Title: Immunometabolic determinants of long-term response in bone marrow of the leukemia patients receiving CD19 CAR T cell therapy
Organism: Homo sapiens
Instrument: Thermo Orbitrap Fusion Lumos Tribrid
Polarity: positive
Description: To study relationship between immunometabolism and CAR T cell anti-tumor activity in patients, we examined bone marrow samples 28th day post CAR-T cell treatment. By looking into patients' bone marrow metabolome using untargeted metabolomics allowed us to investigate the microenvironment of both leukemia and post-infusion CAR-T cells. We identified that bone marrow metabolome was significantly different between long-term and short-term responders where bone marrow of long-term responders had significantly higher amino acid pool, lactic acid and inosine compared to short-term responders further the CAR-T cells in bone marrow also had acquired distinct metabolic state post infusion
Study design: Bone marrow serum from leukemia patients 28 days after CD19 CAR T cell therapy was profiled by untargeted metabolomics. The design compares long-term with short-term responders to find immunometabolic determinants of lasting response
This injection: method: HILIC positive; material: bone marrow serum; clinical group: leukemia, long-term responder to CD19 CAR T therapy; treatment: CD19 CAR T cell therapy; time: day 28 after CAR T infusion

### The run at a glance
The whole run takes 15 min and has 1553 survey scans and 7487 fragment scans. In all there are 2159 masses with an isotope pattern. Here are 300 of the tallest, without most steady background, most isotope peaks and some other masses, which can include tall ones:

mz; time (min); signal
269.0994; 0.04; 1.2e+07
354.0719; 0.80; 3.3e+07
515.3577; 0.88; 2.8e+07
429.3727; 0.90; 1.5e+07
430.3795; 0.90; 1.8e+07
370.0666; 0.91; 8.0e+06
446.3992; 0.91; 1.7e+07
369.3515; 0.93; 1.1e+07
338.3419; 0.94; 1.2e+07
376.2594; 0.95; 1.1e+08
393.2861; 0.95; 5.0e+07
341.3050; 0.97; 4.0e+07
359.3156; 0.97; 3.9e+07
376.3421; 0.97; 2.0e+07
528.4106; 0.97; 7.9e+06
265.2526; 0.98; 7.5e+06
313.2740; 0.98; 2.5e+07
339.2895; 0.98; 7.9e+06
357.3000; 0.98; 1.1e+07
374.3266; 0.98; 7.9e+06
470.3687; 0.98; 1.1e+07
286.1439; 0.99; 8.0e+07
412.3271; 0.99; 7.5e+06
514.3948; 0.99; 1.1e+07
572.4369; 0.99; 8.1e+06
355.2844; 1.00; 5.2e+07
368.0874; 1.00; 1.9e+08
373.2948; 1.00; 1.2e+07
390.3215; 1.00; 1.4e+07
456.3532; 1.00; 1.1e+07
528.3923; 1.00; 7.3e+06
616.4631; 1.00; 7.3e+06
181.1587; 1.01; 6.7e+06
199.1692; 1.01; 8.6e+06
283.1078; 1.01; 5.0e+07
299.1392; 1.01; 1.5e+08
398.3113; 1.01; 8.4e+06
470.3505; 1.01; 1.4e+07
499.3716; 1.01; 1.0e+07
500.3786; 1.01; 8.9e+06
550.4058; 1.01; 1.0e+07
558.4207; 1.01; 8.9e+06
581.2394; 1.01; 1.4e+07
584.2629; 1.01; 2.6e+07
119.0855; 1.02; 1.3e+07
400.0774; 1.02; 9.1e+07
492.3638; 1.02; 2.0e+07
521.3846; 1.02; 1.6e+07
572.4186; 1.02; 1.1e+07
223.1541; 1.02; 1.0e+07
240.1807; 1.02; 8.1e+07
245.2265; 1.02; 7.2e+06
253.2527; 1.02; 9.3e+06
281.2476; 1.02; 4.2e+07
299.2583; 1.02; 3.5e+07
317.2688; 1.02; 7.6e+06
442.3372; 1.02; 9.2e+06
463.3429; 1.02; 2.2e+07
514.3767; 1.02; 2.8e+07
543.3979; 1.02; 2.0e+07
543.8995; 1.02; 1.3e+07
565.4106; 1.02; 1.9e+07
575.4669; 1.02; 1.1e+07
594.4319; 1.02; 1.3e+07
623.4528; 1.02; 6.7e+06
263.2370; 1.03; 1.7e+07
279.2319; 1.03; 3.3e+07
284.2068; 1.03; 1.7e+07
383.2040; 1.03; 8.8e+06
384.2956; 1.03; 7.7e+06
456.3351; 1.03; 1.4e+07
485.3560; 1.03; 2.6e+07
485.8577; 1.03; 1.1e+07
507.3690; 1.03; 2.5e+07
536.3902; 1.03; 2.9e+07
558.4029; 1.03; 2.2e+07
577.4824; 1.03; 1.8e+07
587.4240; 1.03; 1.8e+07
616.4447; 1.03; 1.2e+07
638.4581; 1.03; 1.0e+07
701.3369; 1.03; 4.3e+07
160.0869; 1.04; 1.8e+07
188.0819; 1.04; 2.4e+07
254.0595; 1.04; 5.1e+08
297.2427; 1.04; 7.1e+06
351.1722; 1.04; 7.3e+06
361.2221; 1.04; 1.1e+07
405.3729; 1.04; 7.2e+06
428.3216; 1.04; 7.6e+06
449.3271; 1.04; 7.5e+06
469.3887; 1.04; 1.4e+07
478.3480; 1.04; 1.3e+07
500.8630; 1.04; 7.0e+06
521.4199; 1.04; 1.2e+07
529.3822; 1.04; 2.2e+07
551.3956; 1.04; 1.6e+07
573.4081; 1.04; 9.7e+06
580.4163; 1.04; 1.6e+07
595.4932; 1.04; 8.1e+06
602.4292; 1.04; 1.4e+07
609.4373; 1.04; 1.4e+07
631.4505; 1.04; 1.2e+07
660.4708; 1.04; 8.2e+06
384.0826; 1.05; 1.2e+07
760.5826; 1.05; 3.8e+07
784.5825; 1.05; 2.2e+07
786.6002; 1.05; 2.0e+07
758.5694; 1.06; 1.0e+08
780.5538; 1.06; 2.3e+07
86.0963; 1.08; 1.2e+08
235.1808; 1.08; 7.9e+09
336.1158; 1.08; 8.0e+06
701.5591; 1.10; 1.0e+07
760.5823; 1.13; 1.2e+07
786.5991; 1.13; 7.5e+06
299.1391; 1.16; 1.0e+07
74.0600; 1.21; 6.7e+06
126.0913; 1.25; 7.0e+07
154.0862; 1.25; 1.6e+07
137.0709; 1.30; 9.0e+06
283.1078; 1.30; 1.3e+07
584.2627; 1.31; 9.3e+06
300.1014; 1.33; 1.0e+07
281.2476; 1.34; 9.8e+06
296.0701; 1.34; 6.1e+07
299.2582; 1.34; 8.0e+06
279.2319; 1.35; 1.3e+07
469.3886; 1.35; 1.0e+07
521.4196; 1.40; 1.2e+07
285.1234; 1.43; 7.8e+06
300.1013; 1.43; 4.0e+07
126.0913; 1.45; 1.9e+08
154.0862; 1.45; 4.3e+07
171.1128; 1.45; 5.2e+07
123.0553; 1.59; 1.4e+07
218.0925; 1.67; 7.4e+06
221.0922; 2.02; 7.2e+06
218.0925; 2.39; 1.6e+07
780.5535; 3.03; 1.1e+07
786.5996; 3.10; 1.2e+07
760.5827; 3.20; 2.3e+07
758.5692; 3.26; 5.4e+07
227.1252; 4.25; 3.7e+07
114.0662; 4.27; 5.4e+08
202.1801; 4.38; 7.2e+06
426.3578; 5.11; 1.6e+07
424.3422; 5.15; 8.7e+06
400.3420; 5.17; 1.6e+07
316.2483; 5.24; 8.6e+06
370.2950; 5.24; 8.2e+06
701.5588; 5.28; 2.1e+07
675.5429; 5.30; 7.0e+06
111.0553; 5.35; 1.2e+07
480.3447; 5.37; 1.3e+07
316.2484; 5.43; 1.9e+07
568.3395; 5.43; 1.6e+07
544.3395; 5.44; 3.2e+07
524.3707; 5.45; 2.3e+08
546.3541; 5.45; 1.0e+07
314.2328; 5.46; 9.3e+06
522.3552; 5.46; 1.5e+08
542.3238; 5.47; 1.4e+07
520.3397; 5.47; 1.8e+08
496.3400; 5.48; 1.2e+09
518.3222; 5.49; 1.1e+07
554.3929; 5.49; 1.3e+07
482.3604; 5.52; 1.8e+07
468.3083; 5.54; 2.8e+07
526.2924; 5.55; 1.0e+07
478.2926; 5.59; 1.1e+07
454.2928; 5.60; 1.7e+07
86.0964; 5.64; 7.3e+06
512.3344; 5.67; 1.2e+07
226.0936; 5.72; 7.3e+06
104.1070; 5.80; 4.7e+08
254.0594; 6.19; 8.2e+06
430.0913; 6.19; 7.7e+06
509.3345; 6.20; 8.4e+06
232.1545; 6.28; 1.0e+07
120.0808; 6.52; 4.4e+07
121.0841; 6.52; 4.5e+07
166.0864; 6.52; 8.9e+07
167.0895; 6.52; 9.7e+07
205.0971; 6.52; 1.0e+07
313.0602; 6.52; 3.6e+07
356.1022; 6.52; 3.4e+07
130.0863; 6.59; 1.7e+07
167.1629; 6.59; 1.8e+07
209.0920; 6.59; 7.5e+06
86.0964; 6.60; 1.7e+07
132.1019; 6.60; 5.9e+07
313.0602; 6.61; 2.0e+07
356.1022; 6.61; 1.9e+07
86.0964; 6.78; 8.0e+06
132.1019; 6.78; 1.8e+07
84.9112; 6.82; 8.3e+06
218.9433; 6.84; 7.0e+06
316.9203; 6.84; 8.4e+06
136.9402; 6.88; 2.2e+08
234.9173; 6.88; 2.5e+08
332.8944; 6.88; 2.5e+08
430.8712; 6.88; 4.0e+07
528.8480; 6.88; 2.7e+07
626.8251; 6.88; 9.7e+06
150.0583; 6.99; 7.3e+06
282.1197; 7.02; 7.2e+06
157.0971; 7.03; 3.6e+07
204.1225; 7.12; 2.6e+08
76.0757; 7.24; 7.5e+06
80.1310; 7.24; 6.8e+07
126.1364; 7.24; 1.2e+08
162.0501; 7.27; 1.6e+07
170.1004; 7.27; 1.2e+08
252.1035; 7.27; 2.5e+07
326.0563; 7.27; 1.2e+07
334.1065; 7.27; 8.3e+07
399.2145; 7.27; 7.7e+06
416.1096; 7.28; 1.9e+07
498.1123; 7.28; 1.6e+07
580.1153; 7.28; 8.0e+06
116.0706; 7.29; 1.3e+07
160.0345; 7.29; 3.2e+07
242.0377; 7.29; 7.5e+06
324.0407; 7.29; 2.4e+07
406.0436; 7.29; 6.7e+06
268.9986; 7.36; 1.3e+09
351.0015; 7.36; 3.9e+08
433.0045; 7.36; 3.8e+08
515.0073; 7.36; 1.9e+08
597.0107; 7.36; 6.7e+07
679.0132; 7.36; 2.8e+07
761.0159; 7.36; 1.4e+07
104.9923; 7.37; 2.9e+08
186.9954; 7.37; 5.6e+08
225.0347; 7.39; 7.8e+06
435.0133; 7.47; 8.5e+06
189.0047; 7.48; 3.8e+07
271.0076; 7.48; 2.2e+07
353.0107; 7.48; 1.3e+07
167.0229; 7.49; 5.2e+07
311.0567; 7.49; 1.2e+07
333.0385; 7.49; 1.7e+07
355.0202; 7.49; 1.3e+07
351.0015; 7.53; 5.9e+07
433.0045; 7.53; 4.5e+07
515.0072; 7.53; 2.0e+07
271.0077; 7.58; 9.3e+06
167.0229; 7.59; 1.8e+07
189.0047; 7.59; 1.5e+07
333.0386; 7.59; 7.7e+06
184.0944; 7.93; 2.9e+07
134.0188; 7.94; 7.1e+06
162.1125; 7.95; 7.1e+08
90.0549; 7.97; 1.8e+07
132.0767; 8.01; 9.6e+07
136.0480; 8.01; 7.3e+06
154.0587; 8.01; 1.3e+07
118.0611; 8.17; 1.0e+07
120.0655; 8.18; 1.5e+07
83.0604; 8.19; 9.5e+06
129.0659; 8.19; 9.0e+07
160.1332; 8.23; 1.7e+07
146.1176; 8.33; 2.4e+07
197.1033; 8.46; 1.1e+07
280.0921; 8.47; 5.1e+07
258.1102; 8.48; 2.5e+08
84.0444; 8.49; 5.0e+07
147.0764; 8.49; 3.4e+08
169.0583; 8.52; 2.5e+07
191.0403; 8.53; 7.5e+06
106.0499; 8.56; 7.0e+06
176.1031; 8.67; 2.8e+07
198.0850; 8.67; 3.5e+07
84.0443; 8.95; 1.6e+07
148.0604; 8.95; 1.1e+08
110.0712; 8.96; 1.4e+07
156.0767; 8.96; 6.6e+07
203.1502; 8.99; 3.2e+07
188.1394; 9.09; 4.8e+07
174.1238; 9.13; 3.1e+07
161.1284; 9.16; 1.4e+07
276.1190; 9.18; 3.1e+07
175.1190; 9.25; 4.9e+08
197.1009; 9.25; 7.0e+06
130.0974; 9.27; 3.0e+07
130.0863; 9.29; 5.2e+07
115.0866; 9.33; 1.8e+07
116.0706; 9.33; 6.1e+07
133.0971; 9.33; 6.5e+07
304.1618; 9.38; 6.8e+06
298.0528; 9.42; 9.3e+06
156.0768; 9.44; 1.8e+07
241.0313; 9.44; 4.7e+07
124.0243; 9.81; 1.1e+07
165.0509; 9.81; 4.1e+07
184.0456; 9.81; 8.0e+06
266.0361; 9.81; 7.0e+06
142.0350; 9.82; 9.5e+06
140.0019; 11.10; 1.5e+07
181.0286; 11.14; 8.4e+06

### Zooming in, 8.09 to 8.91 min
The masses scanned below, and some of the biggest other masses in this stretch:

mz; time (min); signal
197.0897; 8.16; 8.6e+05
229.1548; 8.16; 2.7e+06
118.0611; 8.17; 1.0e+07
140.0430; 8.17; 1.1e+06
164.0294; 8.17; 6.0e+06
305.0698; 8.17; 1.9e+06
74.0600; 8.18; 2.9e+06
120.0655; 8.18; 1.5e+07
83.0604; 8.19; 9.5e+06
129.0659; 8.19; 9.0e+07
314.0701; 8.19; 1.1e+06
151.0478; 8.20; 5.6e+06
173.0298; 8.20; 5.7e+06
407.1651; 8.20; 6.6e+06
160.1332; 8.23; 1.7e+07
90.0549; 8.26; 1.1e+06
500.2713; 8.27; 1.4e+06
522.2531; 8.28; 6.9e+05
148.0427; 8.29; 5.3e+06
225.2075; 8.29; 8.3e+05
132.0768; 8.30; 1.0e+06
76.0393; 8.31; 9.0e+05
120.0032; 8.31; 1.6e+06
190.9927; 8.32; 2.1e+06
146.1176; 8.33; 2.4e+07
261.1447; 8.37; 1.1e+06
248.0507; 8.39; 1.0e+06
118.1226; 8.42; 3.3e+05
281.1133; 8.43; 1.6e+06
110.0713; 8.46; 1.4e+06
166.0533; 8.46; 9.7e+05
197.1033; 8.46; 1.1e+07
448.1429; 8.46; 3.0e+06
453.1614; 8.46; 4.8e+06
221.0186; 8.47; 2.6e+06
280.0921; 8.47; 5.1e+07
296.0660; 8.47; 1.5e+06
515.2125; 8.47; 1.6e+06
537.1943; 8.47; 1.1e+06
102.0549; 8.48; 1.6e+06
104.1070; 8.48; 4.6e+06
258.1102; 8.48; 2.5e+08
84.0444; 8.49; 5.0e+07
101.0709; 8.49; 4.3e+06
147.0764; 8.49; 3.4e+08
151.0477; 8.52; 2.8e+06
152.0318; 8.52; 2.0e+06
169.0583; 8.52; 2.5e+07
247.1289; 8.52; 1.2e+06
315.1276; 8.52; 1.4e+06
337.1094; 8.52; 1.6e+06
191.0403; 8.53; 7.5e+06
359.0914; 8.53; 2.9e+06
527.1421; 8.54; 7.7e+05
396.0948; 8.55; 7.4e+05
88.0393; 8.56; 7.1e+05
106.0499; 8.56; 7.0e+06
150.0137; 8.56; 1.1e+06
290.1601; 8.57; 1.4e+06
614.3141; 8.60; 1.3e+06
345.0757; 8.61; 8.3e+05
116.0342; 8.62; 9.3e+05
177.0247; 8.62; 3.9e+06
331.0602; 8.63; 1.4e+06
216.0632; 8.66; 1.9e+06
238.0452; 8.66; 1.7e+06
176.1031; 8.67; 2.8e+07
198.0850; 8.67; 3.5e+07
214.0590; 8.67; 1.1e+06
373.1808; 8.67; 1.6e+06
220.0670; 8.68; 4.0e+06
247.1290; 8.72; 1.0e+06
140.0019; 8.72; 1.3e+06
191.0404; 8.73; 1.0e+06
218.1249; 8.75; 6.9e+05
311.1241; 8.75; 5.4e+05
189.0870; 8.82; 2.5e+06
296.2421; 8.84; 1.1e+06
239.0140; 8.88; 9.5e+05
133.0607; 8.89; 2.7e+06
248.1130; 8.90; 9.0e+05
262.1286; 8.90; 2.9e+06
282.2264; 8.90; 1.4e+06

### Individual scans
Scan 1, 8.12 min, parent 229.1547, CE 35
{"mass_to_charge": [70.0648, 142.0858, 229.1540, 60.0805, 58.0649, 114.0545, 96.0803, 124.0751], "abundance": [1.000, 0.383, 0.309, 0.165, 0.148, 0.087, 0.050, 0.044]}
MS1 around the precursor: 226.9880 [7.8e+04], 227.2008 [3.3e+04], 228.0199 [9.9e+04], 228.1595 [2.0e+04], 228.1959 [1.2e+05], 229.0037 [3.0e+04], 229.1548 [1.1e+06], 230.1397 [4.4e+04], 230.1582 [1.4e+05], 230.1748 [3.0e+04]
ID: Ion formula C11H21N2O3+; adduct and structure open.
Assigned peaks: 229.1540: C11H21N2O3+ precursor; 142.0858: C7H12NO2+ (C4H9NO lost); 124.0751: C7H10NO+ (C4H11NO2 lost); 114.0545: C5H8NO2+ (C6H13NO lost); 96.0803: C6H10N+ (C5H11NO3 lost); 70.0648: C4H8N+ (C7H13NO3 lost); 60.0805: C3H10N+ (C8H11NO3 lost); 58.0649: C3H8N+ (C8H13NO3 lost)

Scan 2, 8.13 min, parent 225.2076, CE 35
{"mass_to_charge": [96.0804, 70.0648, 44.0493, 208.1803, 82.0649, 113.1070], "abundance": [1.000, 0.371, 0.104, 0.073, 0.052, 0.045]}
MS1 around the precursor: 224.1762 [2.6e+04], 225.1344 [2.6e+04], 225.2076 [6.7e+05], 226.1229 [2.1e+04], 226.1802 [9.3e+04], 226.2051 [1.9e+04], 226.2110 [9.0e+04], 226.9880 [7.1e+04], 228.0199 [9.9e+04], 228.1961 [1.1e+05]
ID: Likely formula C12H24N4 ([M+H]+, ion C12H25N4+).
Assigned peaks: 208.1803: C12H22N3+ (NH3 lost); 113.1070: C6H13N2+ (C6H12N2 lost); 96.0804: C6H10N+ (C6H15N3 lost); 82.0649: C5H8N+ (C7H17N3 lost); 70.0648: C4H8N+ (C8H17N3 lost); 44.0493: C2H6N+ (C10H19N3 lost)
Chance of each structure for C12H24N4 [M+H]+: CC1CC2NC(C)NC3NC(C)CC(N1)C23, p=16%; 5,12-dimethyl-1,4,8,11-tetrazacyclotetradeca-4,11-diene, CC1=NCCNCCC(C)=NCCNCC1, p=8%; CC1CC2NC(C)CC3NC(C)CC(N1)N32, p=7%; none of these, p=69%

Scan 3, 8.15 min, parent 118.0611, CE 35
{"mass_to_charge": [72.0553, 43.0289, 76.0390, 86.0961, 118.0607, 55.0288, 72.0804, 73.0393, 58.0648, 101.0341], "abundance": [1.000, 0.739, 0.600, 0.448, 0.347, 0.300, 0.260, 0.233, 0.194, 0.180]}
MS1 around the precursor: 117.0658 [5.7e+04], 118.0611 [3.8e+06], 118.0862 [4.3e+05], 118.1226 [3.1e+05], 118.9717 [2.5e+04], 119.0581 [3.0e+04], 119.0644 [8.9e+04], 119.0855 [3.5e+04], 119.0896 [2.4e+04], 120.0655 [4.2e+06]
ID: Likely formula C3H7N3O2 ([M+H]+, ion C3H8N3O2+). Likely class: Carboxylic acids and derivatives.
Assigned peaks: 118.0607: C3H8N3O2+ precursor; 101.0341: C3H5N2O2+ (NH3 lost); 76.0390: C2H6NO2+ (CH2N2 lost); 73.0393: C2H5N2O+ (CH3NO lost); 55.0288: C2H3N2+ (CH5NO2 lost)

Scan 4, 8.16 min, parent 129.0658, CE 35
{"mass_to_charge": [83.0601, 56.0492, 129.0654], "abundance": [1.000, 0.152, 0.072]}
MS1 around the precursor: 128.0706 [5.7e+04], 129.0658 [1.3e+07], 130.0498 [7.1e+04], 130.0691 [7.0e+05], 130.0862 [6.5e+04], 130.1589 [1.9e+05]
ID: Likely formula C5H8N2O2 ([M+H]+, ion C5H9N2O2+). Likely class: Carboxylic acids and derivatives.
Assigned peaks: 129.0654: C5H9N2O2+ precursor; 83.0601: C4H7N2+ (CH2O2 lost); 56.0492: C3H6N+ (C2H3NO2 lost)
Chance of each structure for C5H8N2O2 [M+H]+: 1,2,5,6-tetrahydropyrimidine-6-carboxylic acid, O=C(O)C1CC=NCN1, p=10%; 1,4,5,6-tetrahydropyridazine-6-carboxylic acid, O=C(O)C1CCC=NN1, p=7%; 2-Amino-4-cyanobutanoic acid, N#CCCC(N)C(=O)O, p=5%; none of these, p=78%

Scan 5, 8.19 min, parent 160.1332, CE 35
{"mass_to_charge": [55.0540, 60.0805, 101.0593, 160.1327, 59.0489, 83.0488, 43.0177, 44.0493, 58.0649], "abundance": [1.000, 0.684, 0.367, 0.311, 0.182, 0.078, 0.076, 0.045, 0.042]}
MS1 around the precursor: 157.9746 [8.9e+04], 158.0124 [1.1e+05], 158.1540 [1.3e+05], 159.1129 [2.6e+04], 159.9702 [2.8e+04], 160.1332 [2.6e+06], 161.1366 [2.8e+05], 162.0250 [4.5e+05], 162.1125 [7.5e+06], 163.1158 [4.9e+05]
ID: Ion formula C8H18NO2+; adduct and structure open.
Assigned peaks: 160.1327: C8H18NO2+ precursor; 101.0593: C5H9O2+ (C3H9N lost); 83.0488: C5H7O+; 60.0805: C3H10N+ (C5H8O2 lost); 59.0489: C3H7O+ (C5H11NO lost); 58.0649: C3H8N+ (C5H10O2 lost); 55.0540: C4H7+ (C4H11NO2 lost); 44.0493: C2H6N+ (C6H12O2 lost); 43.0177: C2H3O+ (C6H15NO lost)

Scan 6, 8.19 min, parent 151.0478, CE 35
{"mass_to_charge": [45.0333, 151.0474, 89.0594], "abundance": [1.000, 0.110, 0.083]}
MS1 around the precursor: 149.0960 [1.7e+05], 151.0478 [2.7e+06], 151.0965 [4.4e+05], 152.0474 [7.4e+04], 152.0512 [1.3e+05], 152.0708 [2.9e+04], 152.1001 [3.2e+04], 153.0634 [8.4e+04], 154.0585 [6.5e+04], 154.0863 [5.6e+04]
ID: Appears at about the same time as scan 4, and together they fit one molecule, C5H8N2O2, as [M+H]+ there and [M+Na]+ here. The ion is then C5H8N2NaO2+.
Assigned peaks: 151.0474: C5H8N2NaO2+ precursor; 45.0333: C2H5O+ (C3H3N2NaO lost)

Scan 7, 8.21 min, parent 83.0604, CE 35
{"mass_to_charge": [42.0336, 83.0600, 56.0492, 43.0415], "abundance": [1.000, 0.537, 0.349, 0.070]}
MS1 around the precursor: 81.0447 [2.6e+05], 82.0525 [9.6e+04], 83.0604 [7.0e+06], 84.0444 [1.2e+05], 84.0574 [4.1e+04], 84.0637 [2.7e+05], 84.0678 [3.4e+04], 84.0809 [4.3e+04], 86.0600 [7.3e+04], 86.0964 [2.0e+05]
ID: Elutes with scan 4, which has this ion among its fragments, so it may be a piece broken off in the ion source. Going by this scan only: Ion formula C4H7N2+; adduct and structure open.
Assigned peaks: 83.0600: C4H7N2+ precursor; 56.0492: C3H6N+ (HCN lost); 42.0336: C2H4N+ (C2H3N lost)

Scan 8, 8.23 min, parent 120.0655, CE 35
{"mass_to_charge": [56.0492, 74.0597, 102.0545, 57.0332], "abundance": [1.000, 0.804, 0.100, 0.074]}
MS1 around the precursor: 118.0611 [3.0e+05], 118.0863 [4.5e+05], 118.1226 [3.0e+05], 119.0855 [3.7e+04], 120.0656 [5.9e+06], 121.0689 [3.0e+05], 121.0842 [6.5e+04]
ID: Ion formula C4H10NO3+; adduct and structure open. Likely class: Carboxylic acids and derivatives.
Assigned peaks: 102.0545: C4H8NO2+ (H2O lost); 74.0597: C3H8NO+ (CH2O2 lost); 57.0332: C3H5O+ (CH5NO2 lost); 56.0492: C3H6N+ (CH2O2 + H2O lost)

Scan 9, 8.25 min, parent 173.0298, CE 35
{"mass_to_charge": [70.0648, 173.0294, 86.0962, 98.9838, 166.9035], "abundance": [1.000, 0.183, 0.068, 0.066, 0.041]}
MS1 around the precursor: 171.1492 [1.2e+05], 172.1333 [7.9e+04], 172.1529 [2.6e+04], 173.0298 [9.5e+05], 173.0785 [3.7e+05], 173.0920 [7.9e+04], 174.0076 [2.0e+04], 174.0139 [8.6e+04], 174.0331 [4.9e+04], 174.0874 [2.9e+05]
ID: Elutes with scan 4, and the two masses fit one molecule, C5H8N2O2, as [M+H]+ there and [M+2Na-H]+ here. Going by this scan only: Unknown.

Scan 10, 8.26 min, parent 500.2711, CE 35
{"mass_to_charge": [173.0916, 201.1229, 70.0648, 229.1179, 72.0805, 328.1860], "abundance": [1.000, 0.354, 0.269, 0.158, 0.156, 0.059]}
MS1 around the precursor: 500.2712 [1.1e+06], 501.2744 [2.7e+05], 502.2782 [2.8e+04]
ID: Likely formula C22H37N5O8 ([M+H]+, ion C22H38N5O8+).
Assigned peaks: 328.1860: C15H26N3O5+ (C7H12N2O3 lost); 229.1179: C10H17N2O4+; 201.1229: C9H17N2O3+; 173.0916: C7H13N2O3+; 72.0805: C4H10N+; 70.0648: C4H8N+
Chance of each structure for C22H37N5O8 [M+H]+: CC(C)CC(NC(=O)C(N)CC(=O)O)C(=O)NC(C(=O)N1CCCC1C(=O)NCC(=O)O)C(C)C (in silico), p=6%; CC(C)CC(N)C(=O)NC(CC(=O)O)C(=O)NC(C(=O)N1CCCC1C(=O)NCC(=O)O)C(C)C (in silico), p=4%; none of these, p=90%

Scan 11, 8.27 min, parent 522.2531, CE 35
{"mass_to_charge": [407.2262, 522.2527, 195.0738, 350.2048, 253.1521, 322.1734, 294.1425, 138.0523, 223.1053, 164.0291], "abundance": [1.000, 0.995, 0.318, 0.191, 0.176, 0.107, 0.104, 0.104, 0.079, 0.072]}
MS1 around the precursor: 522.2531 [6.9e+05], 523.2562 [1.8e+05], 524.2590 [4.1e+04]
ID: Comes out with scan 10, and the two masses fit one molecule, C22H37N5O8, as [M+H]+ there and [M+Na]+ here. The ion is then C22H37N5NaO8+.
Assigned peaks: 522.2527: C22H37N5NaO8+ precursor; 322.1734: C14H25N3NaO4+; 253.1521: C11H22N2NaO3+; 223.1053: C9H16N2NaO3+; 195.0738: C7H12N2NaO3+; 164.0291: C3H6N3O5+; 138.0523: C5H9NNaO2+

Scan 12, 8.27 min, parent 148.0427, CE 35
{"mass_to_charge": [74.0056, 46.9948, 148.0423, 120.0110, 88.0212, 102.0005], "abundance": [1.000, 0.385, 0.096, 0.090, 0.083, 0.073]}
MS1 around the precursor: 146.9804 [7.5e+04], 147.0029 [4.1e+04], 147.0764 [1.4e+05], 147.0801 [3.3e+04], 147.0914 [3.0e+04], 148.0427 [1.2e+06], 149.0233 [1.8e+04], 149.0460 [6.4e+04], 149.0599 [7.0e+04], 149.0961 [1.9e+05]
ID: Ion formula C5H10NO2S+; adduct and structure open. Likely class: Carboxylic acids and derivatives.
Assigned peaks: 148.0423: C5H10NO2S+ precursor; 120.0110: C3H6NO2S+ (C2H4 lost); 102.0005: C3H4NOS+ (C2H6O lost); 88.0212: C3H6NS+ (C2H4O2 lost); 74.0056: C2H4NS+ (C3H6O2 lost); 46.9948: CH3S+ (C4H7NO2 lost)

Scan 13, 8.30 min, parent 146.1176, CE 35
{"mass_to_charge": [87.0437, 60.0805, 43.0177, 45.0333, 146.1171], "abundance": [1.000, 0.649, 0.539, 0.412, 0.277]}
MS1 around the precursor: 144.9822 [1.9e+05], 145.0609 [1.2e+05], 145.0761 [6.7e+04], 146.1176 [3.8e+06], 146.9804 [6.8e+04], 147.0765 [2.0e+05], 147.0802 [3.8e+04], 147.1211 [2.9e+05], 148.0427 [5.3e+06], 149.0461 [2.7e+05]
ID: Likely formula C7H16NO2 ([M]+, ion C7H16NO2+).
Assigned peaks: 146.1171: C7H16NO2+ precursor; 87.0437: C4H7O2+ (C3H9N lost); 60.0805: C3H10N+ (C4H6O2 lost); 45.0333: C2H5O+ (C5H11NO lost); 43.0177: C2H3O+ (C5H13NO lost)
Chance of each structure for C7H16NO2 [M]+: Deoxycarnitine, C[N+](C)(C)CCCC(=O)O, p=37%; Acetylcholine, CC(=O)OCC[N+](C)(C)C, p=10%; none of these, p=53%

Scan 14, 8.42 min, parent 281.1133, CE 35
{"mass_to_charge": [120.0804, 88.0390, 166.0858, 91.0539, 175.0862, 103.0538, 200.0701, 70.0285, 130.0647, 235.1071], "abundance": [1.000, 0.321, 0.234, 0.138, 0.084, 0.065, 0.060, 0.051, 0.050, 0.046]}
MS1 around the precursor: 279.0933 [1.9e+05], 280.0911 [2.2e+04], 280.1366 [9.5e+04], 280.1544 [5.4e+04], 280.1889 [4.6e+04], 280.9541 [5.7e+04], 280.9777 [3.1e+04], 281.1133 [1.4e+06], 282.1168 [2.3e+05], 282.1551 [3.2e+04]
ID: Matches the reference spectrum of Asp-Phe. Formula C13H16N2O5, ion [M+H]+, structure NC(CC(=O)O)C(O)=NC(Cc1ccccc1)C(=O)O. A positional isomer or stereoisomer could give the same spectrum.
Assigned peaks: 235.1071: C12H15N2O3+ (CH2O2 lost); 200.0701: C12H10NO2+; 175.0862: C10H11N2O+ (C3H6O4 lost); 166.0858: C9H12NO2+ (C4H5NO3 lost); 130.0647: C9H8N+ (C4H9NO5 lost); 120.0804: C8H10N+ phenylalanine immonium; 103.0538: C8H7+ (C5H10N2O5 lost); 91.0539: C7H7+ benzyl/tropylium; 88.0390: C3H6NO2+ (C10H11NO3 lost); 70.0285: C3H4NO+

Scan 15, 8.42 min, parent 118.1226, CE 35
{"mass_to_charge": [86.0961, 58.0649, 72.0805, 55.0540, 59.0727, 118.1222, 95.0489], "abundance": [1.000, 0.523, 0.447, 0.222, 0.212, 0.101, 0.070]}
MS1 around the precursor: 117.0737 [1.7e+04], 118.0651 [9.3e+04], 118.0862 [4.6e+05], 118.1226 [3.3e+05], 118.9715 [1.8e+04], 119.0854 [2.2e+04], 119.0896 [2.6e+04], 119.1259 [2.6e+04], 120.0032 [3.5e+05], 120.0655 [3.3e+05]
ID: Ion formula C6H16NO+; adduct and structure open.
Assigned peaks: 118.1222: C6H16NO+ precursor; 86.0961: C5H12N+ (CH4O lost); 72.0805: C4H10N+ (C2H6O lost); 58.0649: C3H8N+ (C3H8O lost); 55.0540: C4H7+
Chance of each structure for C6H15NO [M+H]+: N,N-diethylethanamine oxide, CC[N+]([O-])(CC)CC, p=10%; none of these, p=90%

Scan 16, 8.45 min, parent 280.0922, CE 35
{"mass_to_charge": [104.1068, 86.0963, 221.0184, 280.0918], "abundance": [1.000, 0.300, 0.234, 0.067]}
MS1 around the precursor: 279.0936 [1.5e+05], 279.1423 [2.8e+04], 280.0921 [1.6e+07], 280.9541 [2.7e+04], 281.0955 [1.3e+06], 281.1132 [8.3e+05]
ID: Neutral formula C8H20NO6P ([M+Na]+); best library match Glycero-3-phosphocholine, SMILES C[N+](C)(C)CCOP(=O)([O-])OCC(O)CO.
Assigned peaks: 280.0918: C8H20NNaO6P+ precursor; 221.0184: C5H11NaO6P+ (C3H9N lost); 104.1068: C5H14NO+ choline; 86.0963: C5H12N+ (C3H8NaO6P lost)

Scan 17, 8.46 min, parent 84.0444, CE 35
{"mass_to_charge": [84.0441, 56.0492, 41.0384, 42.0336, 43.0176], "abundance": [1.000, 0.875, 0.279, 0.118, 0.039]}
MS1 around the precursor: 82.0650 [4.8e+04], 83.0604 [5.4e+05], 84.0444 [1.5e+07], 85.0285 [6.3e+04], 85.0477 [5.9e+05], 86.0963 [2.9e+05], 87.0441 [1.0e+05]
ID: Ion formula C4H6NO+; adduct and structure open. Possibly formed in the source.
Assigned peaks: 84.0441: C4H6NO+ precursor; 56.0492: C3H6N+ (CO lost); 43.0176: C2H3O+ (C2H3N lost); 42.0336: C2H4N+ (C2H2O lost); 41.0384: C3H5+ (HNCO lost)

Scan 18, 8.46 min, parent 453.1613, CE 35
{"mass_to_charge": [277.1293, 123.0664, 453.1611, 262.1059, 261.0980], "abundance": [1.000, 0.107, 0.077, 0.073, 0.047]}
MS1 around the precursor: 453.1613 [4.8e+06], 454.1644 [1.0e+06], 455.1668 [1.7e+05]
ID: Likely formula C19H24N4O9 ([M+H]+, ion C19H25N4O9+). Likely class: Organooxygen compounds.
Assigned peaks: 453.1611: C19H25N4O9+ precursor; 277.1293: C13H17N4O3+ (C6H8O6 lost); 262.1059: C14H16NO4+ (C5H9N3O5 lost); 261.0980: C12H13N4O3+ (C7H12O6 lost); 123.0664: C5H7N4+

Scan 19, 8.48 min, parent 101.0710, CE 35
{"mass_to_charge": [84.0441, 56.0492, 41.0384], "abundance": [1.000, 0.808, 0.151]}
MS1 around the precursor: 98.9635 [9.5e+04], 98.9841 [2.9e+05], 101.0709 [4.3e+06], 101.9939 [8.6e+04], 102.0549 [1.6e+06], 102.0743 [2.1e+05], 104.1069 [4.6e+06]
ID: Ion formula C4H9N2O+; adduct and structure open.
Assigned peaks: 84.0441: C4H6NO+ (NH3 lost); 56.0492: C3H6N+ (CH3NO lost); 41.0384: C3H5+ (CH4N2O lost)

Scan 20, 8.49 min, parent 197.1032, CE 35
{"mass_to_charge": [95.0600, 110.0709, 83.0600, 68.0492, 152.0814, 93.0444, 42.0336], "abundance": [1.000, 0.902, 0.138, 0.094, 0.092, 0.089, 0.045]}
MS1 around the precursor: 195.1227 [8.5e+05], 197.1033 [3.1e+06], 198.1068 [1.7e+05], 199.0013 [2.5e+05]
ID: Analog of N-Acetylhistidine (CC(=O)NC(Cc1c[nH]cn1)C(=O)O); mass difference -0.9840, +HN -O. Ion C8H13N4O2+, neutral C8H12N4O2. Treat the relationship as a lead only.
Assigned peaks: 152.0814: C7H10N3O+ (CH3NO lost); 110.0709: C5H8N3+ (C3H5NO2 lost); 95.0600: C5H7N2+ (C3H6N2O2 lost); 93.0444: C5H5N2+ (C3H8N2O2 lost); 83.0600: C4H7N2+ (C4H6N2O2 lost); 68.0492: C4H6N+ (C4H7N3O2 lost); 42.0336: C2H4N+ (C6H9N3O2 lost)

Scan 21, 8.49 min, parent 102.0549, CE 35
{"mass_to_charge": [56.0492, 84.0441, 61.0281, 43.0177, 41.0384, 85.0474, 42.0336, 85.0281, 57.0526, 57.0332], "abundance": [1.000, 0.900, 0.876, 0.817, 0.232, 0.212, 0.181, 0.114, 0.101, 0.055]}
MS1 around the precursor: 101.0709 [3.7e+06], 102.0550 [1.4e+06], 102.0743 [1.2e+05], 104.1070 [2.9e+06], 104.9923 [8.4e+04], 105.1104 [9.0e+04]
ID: Ion formula C4H8NO2+; adduct and structure open.
Assigned peaks: 85.0281: C4H5O2+ (NH3 lost); 84.0441: C4H6NO+ (H2O lost); 61.0281: C2H5O2+ (C2H3N lost); 57.0332: C3H5O+ (CH3NO lost); 56.0492: C3H6N+ (CH2O2 lost); 43.0177: C2H3O+ (C2H5NO lost); 42.0336: C2H4N+ (C2H4O2 lost); 41.0384: C3H5+ (CH3NO2 lost)

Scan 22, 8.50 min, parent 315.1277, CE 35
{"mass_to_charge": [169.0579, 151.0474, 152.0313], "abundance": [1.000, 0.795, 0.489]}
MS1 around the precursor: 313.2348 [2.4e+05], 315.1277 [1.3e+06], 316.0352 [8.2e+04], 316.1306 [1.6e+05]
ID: Ion formula C10H20N4NaO6+; adduct and structure open. Likely class: Carboxylic acids and derivatives.
Assigned peaks: 169.0579: C5H10N2NaO3+ (C5H10N2O3 lost); 152.0313: C5H7NNaO3+ (C5H13N3O3 lost); 151.0474: C5H8N2NaO2+ (C5H12N2O4 lost)

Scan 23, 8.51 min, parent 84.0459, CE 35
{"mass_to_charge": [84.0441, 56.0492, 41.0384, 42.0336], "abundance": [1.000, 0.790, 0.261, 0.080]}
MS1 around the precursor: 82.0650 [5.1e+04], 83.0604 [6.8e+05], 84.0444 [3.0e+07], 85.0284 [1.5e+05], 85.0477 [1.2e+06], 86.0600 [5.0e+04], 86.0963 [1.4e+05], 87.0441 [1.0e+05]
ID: By mass alone: 56.0492 C3H6N+, 42.0336 C2H4N+, 41.0384 C3H5+.

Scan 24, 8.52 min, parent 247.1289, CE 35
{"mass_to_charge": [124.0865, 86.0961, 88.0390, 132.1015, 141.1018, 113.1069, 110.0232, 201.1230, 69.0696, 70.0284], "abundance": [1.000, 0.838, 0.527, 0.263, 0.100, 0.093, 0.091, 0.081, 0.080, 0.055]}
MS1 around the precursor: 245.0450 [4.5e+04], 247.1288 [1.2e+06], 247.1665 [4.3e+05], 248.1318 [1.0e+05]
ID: Ion formula C10H19N2O5+; adduct and structure open. Likely class: Carboxylic acids and derivatives.
Assigned peaks: 201.1230: C9H17N2O3+ (CH2O2 lost); 141.1018: C7H13N2O+ (C3H6O4 lost); 132.1015: C6H14NO2+ (C4H5NO3 lost); 113.1069: C6H13N2+ (C4H6O5 lost); 110.0232: C5H4NO2+; 88.0390: C3H6NO2+ (C7H13NO3 lost); 86.0961: C5H12N+ (C5H7NO5 lost); 70.0284: C3H4NO+ (C7H15NO4 lost); 69.0696: C5H9+ (C5H10N2O5 lost)

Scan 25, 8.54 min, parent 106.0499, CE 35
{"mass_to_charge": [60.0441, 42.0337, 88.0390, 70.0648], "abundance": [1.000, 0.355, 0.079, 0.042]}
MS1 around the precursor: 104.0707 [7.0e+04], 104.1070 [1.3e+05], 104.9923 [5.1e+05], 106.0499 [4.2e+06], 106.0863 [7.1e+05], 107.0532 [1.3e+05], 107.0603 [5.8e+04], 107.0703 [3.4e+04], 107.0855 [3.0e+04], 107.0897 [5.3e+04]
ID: Level 2: SERINE | C3H7NO3 | [M+H]+ | NC(CO)C(=O)O.
Assigned peaks: 88.0390: C3H6NO2+ (H2O lost); 60.0441: C2H6NO+ (CH2O2 lost); 42.0337: C2H4N+ (CH2O2 + H2O lost)

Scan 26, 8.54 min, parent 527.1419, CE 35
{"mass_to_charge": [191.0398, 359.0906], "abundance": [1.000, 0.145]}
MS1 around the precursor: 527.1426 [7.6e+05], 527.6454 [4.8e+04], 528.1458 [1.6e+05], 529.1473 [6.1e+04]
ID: Formula candidates: C25H27N4O5S2+ 0.24.

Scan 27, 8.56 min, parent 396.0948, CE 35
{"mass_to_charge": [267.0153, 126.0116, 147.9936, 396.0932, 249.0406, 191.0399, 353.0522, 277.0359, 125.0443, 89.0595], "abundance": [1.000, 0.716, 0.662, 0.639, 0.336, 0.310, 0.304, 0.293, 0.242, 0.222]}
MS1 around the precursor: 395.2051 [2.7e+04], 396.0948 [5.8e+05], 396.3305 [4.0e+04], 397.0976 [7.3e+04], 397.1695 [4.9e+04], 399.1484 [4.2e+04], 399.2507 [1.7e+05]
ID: [M+Na]+ of C13H19N5O6S; a weak lead is CC(N)C(NC(=O)C(=NOC(C)(C)C(=O)O)c1csc(N)n1)C(=O)O or something close to it.
Assigned peaks: 396.0932: C13H19N5NaO6S+ precursor; 353.0522: C11H14N4NaO6S+ (C2H5N lost); 277.0359: C9H10N4NaO3S+ (C4H9NO3 lost); 267.0153: C7H8N4NaO4S+ (C6H11NO2 lost); 249.0406: C8H10N4NaO2S+ (C5H9NO4 lost); 191.0399: C4H7N4O5+; 147.9936: C4H3N3NaS+; 126.0116: C4H4N3S+; 125.0443: C3H9O5+; 89.0595: C4H9O2+
Chance of each structure for C13H19N5O6S [M+Na]+: CC(N)C(NC(=O)C(=NOC(C)(C)C(=O)O)c1csc(N)n1)C(=O)O, p=41%; none of these, p=59%

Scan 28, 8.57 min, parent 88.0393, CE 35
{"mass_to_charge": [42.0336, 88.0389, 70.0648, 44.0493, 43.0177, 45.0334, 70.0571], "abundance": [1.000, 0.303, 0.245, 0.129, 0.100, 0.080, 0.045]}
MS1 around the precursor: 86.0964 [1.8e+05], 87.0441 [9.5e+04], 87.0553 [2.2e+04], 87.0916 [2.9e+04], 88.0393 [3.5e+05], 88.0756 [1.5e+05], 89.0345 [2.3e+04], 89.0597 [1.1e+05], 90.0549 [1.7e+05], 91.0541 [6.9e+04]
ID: Appears at about the same time as scan 25, and the two masses fit one molecule, C3H7NO3, as [M+H]+ there and [M+H-H2O]+ here. The ion is then C3H6NO2+.
Assigned peaks: 88.0389: C3H6NO2+ precursor; 45.0334: C2H5O+ (HNCO lost); 44.0493: C2H6N+ (CO2 lost); 43.0177: C2H3O+ (CH3NO lost); 42.0336: C2H4N+ (CH2O2 lost)

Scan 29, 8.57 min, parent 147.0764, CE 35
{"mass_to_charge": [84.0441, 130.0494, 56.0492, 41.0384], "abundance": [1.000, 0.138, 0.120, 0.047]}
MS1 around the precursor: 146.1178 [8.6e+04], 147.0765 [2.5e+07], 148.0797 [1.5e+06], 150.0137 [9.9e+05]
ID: [M+H]+, C5H10N2O3, N=C(O)CCC(N)C(=O)O, Glutamine [level 2].
Assigned peaks: 130.0494: C5H8NO3+ (NH3 lost); 84.0441: C4H6NO+ (CH5NO2 lost); 56.0492: C3H6N+ (C2H5NO3 lost)

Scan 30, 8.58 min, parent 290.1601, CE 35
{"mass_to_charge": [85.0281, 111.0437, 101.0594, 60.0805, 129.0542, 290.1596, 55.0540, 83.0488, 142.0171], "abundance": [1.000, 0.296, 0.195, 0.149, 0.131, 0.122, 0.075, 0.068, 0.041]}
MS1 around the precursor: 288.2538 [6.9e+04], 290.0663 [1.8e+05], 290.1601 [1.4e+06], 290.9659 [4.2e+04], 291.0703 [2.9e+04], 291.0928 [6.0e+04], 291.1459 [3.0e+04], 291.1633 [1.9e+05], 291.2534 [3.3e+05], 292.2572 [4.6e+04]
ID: Likely formula C13H23NO6 ([M+H]+, ion C13H24NO6+).
Assigned peaks: 290.1596: C13H24NO6+ precursor; 129.0542: C6H9O3+ (C7H15NO3 lost); 111.0437: C6H7O2+ (C7H17NO4 lost); 101.0594: C5H9O2+ (C8H15NO4 lost); 85.0281: C4H5O2+; 83.0488: C5H7O+; 60.0805: C3H10N+; 55.0540: C4H7+

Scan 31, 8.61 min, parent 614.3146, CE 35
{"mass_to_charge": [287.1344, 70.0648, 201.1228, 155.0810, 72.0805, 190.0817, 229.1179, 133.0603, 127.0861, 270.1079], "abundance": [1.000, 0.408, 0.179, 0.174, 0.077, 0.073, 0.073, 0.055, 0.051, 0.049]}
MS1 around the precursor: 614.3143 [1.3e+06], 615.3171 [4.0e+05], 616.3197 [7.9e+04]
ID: Ion formula C26H44N7O10+; adduct and structure open.
Assigned peaks: 287.1344: C11H19N4O5+; 201.1228: C9H17N2O3+; 190.0817: C6H12N3O4+; 155.0810: C7H11N2O2+; 133.0603: C4H9N2O3+; 127.0861: C6H11N2O+; 72.0805: C4H10N+; 70.0648: C4H8N+

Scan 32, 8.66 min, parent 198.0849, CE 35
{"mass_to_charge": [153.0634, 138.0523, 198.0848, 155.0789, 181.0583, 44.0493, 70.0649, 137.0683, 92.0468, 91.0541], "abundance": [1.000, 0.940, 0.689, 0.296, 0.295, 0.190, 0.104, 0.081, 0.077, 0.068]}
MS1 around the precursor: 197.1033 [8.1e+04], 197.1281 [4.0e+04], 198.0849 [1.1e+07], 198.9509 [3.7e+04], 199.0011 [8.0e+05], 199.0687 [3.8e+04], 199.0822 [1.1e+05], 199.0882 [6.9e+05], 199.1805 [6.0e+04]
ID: [M+Na]+, C6H13N3O3, NC(=O)NCCCC(N)C(=O)O, Citrulline [level 2].
Assigned peaks: 198.0848: C6H13N3NaO3+ precursor; 181.0583: C6H10N2NaO3+ (NH3 lost); 155.0789: C5H12N2NaO2+ (HNCO lost); 153.0634: C5H10N2NaO2+ (CH3NO lost); 138.0523: C5H9NNaO2+ (CH4N2O lost); 137.0683: C5H10N2NaO+ (CH3NO2 lost); 92.0468: C4H7NNa+ (C2H6N2O3 lost)

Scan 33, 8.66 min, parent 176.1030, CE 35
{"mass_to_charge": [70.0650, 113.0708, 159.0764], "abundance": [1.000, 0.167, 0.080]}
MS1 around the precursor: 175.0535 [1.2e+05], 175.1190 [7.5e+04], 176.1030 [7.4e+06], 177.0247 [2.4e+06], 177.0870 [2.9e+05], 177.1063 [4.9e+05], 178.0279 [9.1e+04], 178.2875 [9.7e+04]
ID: Elutes with scan 32, and the two masses fit one molecule, C6H13N3O3, as [M+Na]+ there and [M+H]+ here. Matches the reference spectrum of Citrulline. Formula C6H13N3O3, ion [M+H]+, structure NC(=O)NCCCC(N)C(=O)O.
Assigned peaks: 159.0764: C6H11N2O3+ (NH3 lost); 113.0708: C5H9N2O+ (CH5NO2 lost); 70.0650: C4H8N+ (C2H6N2O3 lost)

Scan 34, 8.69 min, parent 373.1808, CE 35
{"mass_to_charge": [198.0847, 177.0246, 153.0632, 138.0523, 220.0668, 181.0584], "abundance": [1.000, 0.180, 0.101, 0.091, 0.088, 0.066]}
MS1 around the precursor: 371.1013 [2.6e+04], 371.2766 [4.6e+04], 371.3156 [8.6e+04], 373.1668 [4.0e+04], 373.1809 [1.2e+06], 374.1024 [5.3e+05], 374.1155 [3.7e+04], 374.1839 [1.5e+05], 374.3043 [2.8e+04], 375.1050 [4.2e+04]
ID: Comes out with scan 32, and the two masses fit one molecule, C6H13N3O3, as [M+Na]+ there and [2M+Na]+ here. The ion is then C12H26N6NaO6+.
Assigned peaks: 220.0668: C5H10N5O5+ (C7H16NNaO lost); 198.0847: C6H13N3NaO3+ (C6H13N3O3 lost); 181.0584: C6H10N2NaO3+ (C6H16N4O3 lost); 153.0632: C5H10N2NaO2+; 138.0523: C5H9NNaO2+

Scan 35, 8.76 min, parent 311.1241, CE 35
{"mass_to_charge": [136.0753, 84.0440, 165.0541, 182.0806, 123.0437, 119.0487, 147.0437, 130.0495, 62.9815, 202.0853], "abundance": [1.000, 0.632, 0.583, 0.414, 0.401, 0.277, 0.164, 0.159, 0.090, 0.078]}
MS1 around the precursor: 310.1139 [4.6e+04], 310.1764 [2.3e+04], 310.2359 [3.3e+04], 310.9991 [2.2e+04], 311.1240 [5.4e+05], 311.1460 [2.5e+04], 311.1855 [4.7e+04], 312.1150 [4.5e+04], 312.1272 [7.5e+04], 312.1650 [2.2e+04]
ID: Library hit: Glutamyltyrosine; C14H18N2O6; [M+H]+; NC(CCC(=O)NC(Cc1ccc(O)cc1)C(=O)O)C(=O)O.
Assigned peaks: 202.0853: C12H12NO2+ (C2H7NO4 lost); 182.0806: C9H12NO3+ (C5H7NO3 lost); 165.0541: C9H9O3+ (C5H10N2O3 lost); 147.0437: C9H7O2+ (C5H12N2O4 lost); 136.0753: C8H10NO+ tyrosine immonium; 130.0495: C5H8NO3+ (C9H11NO3 lost); 123.0437: C7H7O2+ (C7H12N2O4 lost); 119.0487: C8H7O+ (C6H12N2O5 lost); 84.0440: C4H6NO+

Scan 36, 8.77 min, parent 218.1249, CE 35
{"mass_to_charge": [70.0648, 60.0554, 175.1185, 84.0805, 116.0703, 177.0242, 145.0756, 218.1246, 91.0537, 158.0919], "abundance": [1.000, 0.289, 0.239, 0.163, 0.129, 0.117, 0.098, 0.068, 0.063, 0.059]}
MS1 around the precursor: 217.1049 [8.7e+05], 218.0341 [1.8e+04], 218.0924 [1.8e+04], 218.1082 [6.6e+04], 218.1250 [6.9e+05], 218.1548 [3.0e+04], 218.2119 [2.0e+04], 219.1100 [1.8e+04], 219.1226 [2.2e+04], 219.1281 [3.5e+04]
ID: Likely formula C7H15N5O3 ([M+H]+, ion C7H16N5O3+).
Assigned peaks: 218.1246: C7H16N5O3+ precursor; 175.1185: C6H15N4O2+ (HNCO lost); 158.0919: C6H12N3O2+ (CH4N2O lost); 116.0703: C5H10NO2+ (C2H6N4O lost); 84.0805: C5H10N+ (C2H6N4O3 lost); 70.0648: C4H8N+ (C3H8N4O3 lost)
Chance of each structure for C7H15N5O3 [M+H]+: carbamoyl 2-amino-5-(diaminomethylideneamino)pentanoate, NC(=O)OC(=O)C(N)CCCN=C(N)N, p=13%; NC(=O)NC(CCCN=C(N)N)C(=O)O, p=9%; none of these, p=78%

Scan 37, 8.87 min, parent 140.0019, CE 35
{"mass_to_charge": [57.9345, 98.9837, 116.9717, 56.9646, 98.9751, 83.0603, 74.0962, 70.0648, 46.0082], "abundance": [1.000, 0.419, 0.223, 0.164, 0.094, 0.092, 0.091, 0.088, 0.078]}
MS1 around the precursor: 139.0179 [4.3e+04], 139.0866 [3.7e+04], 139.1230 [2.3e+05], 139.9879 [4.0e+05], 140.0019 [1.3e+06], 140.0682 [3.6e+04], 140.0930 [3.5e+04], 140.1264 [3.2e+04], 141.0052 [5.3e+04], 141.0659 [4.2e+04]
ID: Likely inorganic or metal-containing ion.

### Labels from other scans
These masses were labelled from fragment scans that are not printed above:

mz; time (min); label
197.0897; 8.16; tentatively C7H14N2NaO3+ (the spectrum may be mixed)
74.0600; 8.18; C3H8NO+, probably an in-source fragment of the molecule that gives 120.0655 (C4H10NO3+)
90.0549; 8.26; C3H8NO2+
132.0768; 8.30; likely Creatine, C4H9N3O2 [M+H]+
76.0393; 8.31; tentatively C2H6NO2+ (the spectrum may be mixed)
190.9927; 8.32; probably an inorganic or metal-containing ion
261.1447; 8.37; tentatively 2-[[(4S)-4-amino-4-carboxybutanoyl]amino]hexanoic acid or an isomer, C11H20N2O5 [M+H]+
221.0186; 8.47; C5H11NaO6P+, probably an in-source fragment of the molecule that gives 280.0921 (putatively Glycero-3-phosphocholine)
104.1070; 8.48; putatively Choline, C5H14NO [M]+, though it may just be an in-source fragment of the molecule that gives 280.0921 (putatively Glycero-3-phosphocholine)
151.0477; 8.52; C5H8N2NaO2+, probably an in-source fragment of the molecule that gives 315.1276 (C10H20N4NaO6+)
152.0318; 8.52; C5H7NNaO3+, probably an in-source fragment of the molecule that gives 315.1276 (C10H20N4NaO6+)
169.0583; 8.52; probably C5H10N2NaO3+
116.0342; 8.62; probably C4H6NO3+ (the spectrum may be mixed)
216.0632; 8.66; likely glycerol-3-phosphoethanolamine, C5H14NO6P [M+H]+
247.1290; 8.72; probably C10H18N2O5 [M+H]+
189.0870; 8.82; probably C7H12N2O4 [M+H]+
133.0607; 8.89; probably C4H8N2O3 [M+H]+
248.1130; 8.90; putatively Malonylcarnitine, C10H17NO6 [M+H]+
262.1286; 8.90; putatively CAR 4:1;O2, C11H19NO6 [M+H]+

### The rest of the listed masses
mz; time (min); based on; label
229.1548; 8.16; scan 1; C11H21N2O3+
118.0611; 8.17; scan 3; probably C3H7N3O2 [M+H]+
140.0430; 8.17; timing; probably [M+Na]+ of the molecule that gives 118.0611 (C3H7N3O2)
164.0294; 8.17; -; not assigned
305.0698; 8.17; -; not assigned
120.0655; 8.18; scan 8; C4H10NO3+
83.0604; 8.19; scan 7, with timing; C4H7N2+, probably an in-source fragment of the molecule that gives 129.0659 (C5H8N2O2)
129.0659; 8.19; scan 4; probably C5H8N2O2 [M+H]+
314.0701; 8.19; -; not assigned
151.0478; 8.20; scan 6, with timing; probably [M+Na]+ of the molecule that gives 129.0659 (C5H8N2O2)
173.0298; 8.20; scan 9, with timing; probably [M+2Na-H]+ of the molecule that gives 129.0659 (C5H8N2O2)
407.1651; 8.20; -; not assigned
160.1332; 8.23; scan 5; C8H18NO2+
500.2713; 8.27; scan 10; probably C22H37N5O8 [M+H]+
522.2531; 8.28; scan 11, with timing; probably [M+Na]+ of the molecule that gives 500.2713 (C22H37N5O8)
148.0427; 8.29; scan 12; C5H10NO2S+
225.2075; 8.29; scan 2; probably C12H24N4 [M+H]+
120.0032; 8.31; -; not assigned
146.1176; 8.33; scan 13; probably C7H16NO2 [M]+
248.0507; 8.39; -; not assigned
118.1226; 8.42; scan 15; C6H16NO+
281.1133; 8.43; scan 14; putatively Asp-Phe, C13H16N2O5 [M+H]+
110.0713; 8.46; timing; probably an in-source fragment of the molecule that gives 197.1033 (C8H13N4O2+)
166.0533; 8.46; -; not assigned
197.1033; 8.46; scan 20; C8H13N4O2+
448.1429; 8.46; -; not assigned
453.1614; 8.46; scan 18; probably C19H24N4O9 [M+H]+
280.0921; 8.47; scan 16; putatively Glycero-3-phosphocholine, C8H20NO6P [M+Na]+
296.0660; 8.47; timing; probably [M+K]+ of the molecule that gives 280.0921 (putatively Glycero-3-phosphocholine)
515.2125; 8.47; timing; probably [2M+H]+ of the molecule that gives 280.0921 (putatively Glycero-3-phosphocholine)
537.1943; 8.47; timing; probably [2M+Na]+ of the molecule that gives 280.0921 (putatively Glycero-3-phosphocholine)
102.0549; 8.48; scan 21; C4H8NO2+
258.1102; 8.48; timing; probably [M+H]+ of the molecule that gives 280.0921 (putatively Glycero-3-phosphocholine)
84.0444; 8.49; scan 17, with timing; C4H6NO+, probably an in-source fragment of the molecule that gives 147.0764 (putatively Glutamine)
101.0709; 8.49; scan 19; C4H9N2O+
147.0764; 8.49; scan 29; putatively Glutamine, C5H10N2O3 [M+H]+
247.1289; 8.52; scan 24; C10H19N2O5+
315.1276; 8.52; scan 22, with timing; probably [2M+Na]+ of the molecule that gives 169.0583 (C5H10N2O3)
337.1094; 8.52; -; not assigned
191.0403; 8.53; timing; probably [M+2Na-H]+ of the molecule that gives 169.0583 (C5H10N2O3)
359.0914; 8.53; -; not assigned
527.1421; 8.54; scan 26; not assigned
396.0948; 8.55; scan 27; tentatively CC(N)C(NC(=O)C(=NOC(C)(C)C(=O)O)c1csc(N)n1)C(=O)O or an isomer, C13H19N5O6S [M+Na]+
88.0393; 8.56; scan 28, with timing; probably [M+H-H2O]+ of the molecule that gives 106.0499 (putatively SERINE)
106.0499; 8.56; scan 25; putatively SERINE, C3H7NO3 [M+H]+
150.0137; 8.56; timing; probably [M+2Na-H]+ of the molecule that gives 106.0499 (putatively SERINE)
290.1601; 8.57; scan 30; probably C13H23NO6 [M+H]+
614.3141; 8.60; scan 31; C26H44N7O10+
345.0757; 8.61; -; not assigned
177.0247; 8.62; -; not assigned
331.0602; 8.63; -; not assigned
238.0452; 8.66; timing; probably [M+Na]+ of the molecule that gives 216.0632 (likely glycerol-3-phosphoethanolamine)
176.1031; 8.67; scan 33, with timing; probably [M+H]+ of the molecule that gives 198.0850 (putatively Citrulline)
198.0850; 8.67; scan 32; putatively Citrulline, C6H13N3O3 [M+Na]+
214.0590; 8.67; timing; probably [M+K]+ of the molecule that gives 198.0850 (putatively Citrulline)
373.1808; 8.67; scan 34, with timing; probably [2M+Na]+ of the molecule that gives 198.0850 (putatively Citrulline)
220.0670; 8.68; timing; probably [M+2Na-H]+ of the molecule that gives 198.0850 (putatively Citrulline)
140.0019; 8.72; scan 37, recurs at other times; probably an inorganic or metal-containing ion (perhaps background, or a peak's tail)
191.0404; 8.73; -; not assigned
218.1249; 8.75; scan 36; probably C7H15N5O3 [M+H]+
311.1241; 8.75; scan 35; putatively Glutamyltyrosine, C14H18N2O6 [M+H]+
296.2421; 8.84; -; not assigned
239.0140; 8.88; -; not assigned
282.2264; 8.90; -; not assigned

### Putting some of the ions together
- At 8.17 min, 2 masses probably come from one molecule, C3H7N3O2: 118.0611 [M+H]+ and 140.0430 [M+Na]+.
- At 8.19 min, 4 masses probably come from one molecule, C5H8N2O2: 129.0659 [M+H]+, 151.0478 [M+Na]+, 173.0298 [M+2Na-H]+ and 83.0604 fragment.
- At 8.27 min, 2 masses probably come from one molecule, C22H37N5O8: 500.2713 [M+H]+ and 522.2531 [M+Na]+.
- At 8.47 min, 6 masses probably come from one molecule, putatively Glycero-3-phosphocholine (C8H20NO6P): 280.0921 [M+Na]+, 258.1102 [M+H]+, 296.0660 [M+K]+, 515.2125 [2M+H]+, 537.1943 [2M+Na]+ and 221.0186 fragment.
- At 8.49 min, 2 masses probably come from one molecule, putatively Glutamine (C5H10N2O3): 147.0764 [M+H]+ and 84.0444 fragment.
- At 8.52 min, 3 masses probably come from one molecule, C5H10N2O3: 169.0583 [M+Na]+, 191.0403 [M+2Na-H]+ and 315.1276 [2M+Na]+.
- At 8.56 min, 3 masses probably come from one molecule, putatively SERINE (C3H7NO3): 106.0499 [M+H]+, 88.0393 [M+H-H2O]+ and 150.0137 [M+2Na-H]+.
- At 8.66 min, 2 masses probably come from one molecule, likely glycerol-3-phosphoethanolamine (C5H14NO6P): 216.0632 [M+H]+ and 238.0452 [M+Na]+.
- At 8.67 min, 5 masses probably come from one molecule, putatively Citrulline (C6H13N3O3): 198.0850 [M+Na]+, 176.1031 [M+H]+, 214.0590 [M+K]+, 220.0670 [M+2Na-H]+ and 373.1808 [2M+Na]+.